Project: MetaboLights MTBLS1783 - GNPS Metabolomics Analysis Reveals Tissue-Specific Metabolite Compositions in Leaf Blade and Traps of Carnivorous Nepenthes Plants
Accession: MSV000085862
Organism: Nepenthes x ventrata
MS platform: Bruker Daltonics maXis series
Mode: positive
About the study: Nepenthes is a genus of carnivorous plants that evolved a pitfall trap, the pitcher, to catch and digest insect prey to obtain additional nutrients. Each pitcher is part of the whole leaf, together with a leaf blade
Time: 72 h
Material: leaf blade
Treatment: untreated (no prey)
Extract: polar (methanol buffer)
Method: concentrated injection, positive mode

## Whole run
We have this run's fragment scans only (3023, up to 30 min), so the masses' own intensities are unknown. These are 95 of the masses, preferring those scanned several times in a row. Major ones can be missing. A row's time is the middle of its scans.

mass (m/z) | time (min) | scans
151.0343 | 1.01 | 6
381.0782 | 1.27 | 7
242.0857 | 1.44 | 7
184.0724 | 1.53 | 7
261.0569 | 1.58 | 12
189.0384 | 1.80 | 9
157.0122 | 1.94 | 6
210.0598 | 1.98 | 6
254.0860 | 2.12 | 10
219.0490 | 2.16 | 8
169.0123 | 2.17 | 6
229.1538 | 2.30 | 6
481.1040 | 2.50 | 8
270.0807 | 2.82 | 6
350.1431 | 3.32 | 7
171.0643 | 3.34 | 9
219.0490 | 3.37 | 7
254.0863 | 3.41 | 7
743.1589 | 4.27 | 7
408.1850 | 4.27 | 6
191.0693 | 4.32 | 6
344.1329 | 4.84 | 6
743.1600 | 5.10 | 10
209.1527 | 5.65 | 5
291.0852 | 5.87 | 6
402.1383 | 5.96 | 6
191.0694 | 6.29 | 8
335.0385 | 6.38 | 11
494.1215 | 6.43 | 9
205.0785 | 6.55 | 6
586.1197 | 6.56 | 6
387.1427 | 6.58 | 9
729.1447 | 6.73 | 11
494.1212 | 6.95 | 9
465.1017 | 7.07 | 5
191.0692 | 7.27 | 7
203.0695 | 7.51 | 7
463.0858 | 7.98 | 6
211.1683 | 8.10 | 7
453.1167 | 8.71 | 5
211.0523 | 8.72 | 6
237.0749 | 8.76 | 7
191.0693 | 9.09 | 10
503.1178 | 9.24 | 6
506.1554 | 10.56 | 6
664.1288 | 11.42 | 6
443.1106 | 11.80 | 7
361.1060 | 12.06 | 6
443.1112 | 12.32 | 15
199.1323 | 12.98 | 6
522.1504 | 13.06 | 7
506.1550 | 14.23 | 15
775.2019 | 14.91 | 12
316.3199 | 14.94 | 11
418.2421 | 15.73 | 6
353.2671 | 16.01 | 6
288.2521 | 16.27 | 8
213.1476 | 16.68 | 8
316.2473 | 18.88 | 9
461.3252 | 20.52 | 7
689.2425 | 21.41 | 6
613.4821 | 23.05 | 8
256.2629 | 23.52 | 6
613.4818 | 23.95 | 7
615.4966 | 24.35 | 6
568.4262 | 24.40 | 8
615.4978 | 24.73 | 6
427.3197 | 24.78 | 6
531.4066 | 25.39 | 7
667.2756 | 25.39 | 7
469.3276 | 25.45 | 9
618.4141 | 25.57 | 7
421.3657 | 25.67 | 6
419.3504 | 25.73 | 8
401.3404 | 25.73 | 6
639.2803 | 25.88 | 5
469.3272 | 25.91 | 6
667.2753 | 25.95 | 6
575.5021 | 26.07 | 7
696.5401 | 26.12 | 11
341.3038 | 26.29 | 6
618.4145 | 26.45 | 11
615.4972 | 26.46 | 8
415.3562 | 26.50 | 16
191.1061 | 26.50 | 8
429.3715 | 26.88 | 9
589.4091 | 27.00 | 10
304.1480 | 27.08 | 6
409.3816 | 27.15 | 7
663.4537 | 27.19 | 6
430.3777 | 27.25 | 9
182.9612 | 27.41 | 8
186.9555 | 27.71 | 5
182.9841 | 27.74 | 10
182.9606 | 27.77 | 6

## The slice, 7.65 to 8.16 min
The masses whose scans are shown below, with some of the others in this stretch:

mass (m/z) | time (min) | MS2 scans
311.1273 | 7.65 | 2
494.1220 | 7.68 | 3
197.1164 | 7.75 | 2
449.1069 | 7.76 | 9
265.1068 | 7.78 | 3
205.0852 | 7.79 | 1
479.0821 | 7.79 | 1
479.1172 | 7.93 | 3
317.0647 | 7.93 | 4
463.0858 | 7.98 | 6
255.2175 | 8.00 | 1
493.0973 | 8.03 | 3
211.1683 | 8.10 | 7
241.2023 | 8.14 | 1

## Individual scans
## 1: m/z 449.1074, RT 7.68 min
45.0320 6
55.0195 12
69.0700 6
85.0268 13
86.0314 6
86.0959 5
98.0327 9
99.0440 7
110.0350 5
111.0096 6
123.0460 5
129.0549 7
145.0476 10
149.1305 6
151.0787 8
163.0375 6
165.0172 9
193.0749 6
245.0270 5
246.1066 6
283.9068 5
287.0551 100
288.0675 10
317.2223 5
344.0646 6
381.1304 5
The ion is C21H21O11+. Class: Flavonoids.

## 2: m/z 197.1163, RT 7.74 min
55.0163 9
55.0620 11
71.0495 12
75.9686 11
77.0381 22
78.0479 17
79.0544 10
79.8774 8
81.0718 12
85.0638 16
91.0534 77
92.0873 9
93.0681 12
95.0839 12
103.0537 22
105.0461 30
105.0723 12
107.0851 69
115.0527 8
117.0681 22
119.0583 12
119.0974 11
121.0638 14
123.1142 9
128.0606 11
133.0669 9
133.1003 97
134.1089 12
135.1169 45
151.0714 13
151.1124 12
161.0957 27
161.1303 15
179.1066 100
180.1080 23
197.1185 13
C11H16O3, [M+H]+: Loliolide or an isomer (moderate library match). CC1(C)CC(O)CC2(C)OC(=O)C=C12. (Organoheterocyclic compounds > Benzofurans)

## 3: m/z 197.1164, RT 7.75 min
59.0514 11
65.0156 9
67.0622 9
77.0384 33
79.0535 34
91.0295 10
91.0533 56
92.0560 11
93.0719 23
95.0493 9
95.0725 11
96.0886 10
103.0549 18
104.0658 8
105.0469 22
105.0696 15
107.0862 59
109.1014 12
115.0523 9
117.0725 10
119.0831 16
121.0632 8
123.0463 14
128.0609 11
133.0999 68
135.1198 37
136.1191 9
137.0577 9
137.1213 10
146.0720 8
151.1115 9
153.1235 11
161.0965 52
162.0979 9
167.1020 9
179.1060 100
Neutral losses: H2O to 179.1060, 2 H2O to 161.0965, CH2O2 + H2O to 133.0999. [M+H]+ of C11H16O3; best candidate, uncertain: Loliolide, CC1(C)CC(O)CC2(C)OC(=O)C=C12. A better scan would help confirm this.
Chance of each structure for C11H16O3 [M+H]+: Loliolide, CC1(C)CC(O)CC2(C)OC(=O)C=C12: 0.53; not listed: 0.47

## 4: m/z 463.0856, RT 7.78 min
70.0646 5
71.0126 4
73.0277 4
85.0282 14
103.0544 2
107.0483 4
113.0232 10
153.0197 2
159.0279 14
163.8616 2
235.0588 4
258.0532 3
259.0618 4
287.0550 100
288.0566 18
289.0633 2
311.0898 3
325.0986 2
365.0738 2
Formula C21H18O12, ion [M+H]+. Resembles Kaempferol 3-glucuronide (O=c1c(OC2OC(C(=O)O)C(O)C(O)C2O)c(-c2ccc(O)cc2)oc2cc(O)cc(O)c12) but not peak for peak; possibly an isomer. Belongs to Phenylpropanoids and polyketides / Flavonoids.

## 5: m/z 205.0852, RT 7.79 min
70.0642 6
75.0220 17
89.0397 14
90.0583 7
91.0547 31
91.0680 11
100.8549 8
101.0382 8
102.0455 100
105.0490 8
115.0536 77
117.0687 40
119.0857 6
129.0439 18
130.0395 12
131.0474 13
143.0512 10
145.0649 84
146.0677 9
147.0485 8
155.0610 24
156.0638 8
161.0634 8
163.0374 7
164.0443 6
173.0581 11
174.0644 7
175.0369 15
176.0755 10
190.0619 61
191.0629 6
Neutral losses: C2H4O2 to 145.0649. The ion is C12H13O3+. A better scan would help confirm this.

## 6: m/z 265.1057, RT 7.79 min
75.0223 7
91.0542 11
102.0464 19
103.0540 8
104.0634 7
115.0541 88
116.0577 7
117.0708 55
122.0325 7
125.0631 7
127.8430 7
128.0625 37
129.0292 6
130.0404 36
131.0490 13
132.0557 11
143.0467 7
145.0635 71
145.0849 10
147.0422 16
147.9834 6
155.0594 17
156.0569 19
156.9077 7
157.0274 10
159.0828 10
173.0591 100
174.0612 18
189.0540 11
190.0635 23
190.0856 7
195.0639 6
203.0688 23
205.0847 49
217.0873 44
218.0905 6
Neutral losses: C2H4O2 to 205.0847. Tentative composition C14H17O5+.
Chance of each structure for C14H16O5 [M+H]+: COC(=O)C=CC=Cc1cc(OC)c(O)c(OC)c1: 0.37; not listed: 0.63

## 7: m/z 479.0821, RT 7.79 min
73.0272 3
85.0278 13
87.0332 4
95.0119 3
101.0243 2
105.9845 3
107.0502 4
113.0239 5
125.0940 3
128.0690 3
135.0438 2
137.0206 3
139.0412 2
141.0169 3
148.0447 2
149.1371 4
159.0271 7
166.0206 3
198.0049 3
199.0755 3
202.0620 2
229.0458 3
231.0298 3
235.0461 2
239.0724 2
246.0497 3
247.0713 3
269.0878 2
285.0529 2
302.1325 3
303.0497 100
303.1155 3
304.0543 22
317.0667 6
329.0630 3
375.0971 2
Neutral losses: C6H8O6 to 303.0497. Likely Quercetin-3-O-glucuronide, O=C(O)C1OC(Oc2c(-c3ccc(O)c(O)c3)oc3cc(O)cc(O)c3c2=O)C(O)C(O)C1O or a close isomer (C21H18O13, [M+H]+). Class: Flavonoids. A better scan would help confirm this.
Chance of each structure for C21H18O13 [M+H]+: Quercetin-3-O-glucuronide, O=C(O)C1OC(Oc2c(-c3ccc(O)c(O)c3)oc3cc(O)cc(O)c3c2=O)C(O)C(O)C1O: 0.23; not listed: 0.77

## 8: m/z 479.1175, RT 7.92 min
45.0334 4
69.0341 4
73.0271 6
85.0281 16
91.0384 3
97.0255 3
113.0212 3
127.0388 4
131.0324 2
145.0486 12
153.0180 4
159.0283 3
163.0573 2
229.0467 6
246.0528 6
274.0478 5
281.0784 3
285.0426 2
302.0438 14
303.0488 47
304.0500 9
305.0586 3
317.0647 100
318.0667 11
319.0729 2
[M+H]+ of C22H22O12. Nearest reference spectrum Isorhamnetin-3-O-glucoside, COc1cc(-c2oc3cc(O)cc(O)c3c(=O)c2OC2OC(CO)C(O)C(O)C2O)ccc1O; the fit is partial, so an isomer is as likely. Compound class: Phenylpropanoids and polyketides > Flavonoids.

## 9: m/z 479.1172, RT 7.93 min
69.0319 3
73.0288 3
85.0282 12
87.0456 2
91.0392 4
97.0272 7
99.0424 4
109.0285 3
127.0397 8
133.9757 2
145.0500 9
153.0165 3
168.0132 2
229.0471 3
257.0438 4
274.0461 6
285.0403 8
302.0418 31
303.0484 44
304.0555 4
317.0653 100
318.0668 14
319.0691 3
C22H22O12, [M+H]+: Isorhamnetin-3-O-glucoside or an isomer (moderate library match). COc1cc(-c2oc3cc(O)cc(O)c3c(=O)c2OC2OC(CO)C(O)C(O)C2O)ccc1O. Compound class: Phenylpropanoids and polyketides > Flavonoids.

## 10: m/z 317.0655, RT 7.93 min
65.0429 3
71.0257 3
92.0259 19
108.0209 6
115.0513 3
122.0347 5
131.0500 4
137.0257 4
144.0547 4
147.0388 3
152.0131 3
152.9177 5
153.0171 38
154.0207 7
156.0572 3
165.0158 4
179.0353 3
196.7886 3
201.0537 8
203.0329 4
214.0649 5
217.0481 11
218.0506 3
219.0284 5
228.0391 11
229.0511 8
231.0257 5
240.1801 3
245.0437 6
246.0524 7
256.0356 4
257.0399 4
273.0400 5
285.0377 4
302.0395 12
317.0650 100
The ion is C16H13O7+.

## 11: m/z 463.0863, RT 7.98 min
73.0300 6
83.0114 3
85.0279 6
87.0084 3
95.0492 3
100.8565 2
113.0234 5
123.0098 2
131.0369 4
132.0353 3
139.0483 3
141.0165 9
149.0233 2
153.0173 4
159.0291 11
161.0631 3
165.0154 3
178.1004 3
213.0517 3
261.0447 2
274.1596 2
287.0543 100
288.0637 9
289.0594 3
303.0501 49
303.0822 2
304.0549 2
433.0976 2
[M+H]+ of C21H18O12. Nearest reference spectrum Kaempferol 3-glucuronide, O=C(O)C1OC(Oc2c(-c3ccc(O)cc3)oc3cc(O)cc(O)c3c2=O)C(O)C(O)C1O; the fit is partial, so an isomer is as likely. Compound class: Phenylpropanoids and polyketides > Flavonoids.

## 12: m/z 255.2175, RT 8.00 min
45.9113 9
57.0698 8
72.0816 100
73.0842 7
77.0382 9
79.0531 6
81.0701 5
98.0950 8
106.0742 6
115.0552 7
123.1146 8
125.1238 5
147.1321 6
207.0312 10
No confident formula. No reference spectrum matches.

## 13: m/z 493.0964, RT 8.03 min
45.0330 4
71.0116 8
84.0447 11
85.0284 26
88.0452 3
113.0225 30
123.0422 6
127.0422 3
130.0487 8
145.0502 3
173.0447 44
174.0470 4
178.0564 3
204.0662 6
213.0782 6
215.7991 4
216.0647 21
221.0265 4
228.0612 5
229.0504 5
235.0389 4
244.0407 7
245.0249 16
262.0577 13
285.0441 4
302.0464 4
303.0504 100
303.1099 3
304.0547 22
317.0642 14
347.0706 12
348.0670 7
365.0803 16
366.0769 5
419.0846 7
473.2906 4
Neutral losses: C6H8O6 to 317.0642. C22H21O13+; most likely C22H20O13 as [M+H]+. No structure assigned. Class: Flavonoids. A better scan would help confirm this.

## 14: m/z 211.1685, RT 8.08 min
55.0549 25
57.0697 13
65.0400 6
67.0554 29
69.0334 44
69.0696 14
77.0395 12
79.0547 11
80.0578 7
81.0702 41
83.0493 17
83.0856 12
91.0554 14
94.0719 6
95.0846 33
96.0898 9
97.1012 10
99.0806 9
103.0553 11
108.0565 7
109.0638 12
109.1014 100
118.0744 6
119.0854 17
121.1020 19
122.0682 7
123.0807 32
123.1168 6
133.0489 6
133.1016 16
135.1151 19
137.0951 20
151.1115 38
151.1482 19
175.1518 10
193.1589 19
C13H23O2+; most likely C13H22O2 as [M+H]+. No structure assigned.
Chance of each structure for C13H22O2 [M+H]+: 1-(4-hydroxy-2,2,6-trimethylcyclohexyl)but-2-en-1-one, CC=CC(=O)C1C(C)CC(O)CC1(C)C: 0.07; 4-(3-hydroxybutyl)-3,5,5-trimethylcyclohex-2-en-1-one, CC1=CC(=O)CC(C)(C)C1CCC(C)O: 0.06; not listed: 0.87

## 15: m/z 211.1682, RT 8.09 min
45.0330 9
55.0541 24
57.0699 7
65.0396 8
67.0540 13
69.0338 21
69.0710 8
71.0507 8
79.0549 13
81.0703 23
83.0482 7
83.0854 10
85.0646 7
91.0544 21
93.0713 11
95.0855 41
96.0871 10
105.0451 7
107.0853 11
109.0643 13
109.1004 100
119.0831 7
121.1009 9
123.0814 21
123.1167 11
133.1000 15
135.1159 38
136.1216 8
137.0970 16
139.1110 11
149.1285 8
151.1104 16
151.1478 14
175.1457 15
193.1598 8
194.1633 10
The ion is C13H23O2+.

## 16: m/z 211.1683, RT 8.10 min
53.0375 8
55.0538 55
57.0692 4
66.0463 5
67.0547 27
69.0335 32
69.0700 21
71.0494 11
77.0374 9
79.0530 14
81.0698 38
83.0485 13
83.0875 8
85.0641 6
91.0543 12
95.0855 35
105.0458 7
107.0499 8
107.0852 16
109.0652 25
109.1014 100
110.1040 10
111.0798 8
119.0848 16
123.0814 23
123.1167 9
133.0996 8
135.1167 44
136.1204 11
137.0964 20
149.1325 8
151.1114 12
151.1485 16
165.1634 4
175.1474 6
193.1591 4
The ion is C13H23O2+.

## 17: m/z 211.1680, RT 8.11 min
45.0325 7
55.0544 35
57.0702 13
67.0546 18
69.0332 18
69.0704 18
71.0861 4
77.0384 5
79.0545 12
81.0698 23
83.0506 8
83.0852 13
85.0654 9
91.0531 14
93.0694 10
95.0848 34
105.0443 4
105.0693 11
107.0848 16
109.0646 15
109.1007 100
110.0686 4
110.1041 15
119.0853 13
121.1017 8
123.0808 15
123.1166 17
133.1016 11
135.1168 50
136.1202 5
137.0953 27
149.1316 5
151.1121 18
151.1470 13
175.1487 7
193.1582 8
The ion is C13H23O2+.

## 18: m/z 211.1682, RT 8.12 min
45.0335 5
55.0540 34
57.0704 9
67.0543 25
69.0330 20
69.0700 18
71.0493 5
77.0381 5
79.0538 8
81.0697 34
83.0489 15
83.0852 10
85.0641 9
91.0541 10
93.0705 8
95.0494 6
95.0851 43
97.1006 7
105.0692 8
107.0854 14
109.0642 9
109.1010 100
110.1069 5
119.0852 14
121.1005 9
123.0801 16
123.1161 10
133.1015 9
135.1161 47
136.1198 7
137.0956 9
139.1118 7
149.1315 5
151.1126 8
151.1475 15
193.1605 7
The ion is C13H23O2+.

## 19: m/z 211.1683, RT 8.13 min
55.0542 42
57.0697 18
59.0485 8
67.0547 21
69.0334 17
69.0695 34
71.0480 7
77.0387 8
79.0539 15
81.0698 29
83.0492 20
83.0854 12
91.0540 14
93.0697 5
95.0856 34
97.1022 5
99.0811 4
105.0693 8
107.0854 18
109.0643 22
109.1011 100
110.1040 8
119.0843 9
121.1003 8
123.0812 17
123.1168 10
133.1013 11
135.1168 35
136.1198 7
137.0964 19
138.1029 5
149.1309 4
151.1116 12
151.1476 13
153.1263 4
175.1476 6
The ion is C13H23O2+.

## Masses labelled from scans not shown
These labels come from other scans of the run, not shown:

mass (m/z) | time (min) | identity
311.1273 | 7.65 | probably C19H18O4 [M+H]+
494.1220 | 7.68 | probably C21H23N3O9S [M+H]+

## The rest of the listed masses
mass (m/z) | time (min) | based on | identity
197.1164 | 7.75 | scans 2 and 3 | tentatively Loliolide or an isomer, C11H16O3 [M+H]+
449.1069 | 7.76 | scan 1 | C21H21O11+
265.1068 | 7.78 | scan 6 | tentatively C14H17O5+
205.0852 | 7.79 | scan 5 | probably C12H13O3+
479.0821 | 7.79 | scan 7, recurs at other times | likely Quercetin-3-O-glucuronide or an isomer, C21H18O13 [M+H]+ (perhaps background, or a peak's tail)
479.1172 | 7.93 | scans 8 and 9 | tentatively Isorhamnetin-3-O-glucoside or an isomer, C22H22O12 [M+H]+
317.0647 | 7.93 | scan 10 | C16H13O7+
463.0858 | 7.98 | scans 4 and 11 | tentatively Kaempferol 3-glucuronide or an isomer, C21H18O12 [M+H]+
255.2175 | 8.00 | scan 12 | not assigned
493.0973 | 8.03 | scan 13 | probably C22H20O13 [M+H]+
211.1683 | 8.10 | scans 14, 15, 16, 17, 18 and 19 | probably C13H22O2 [M+H]+
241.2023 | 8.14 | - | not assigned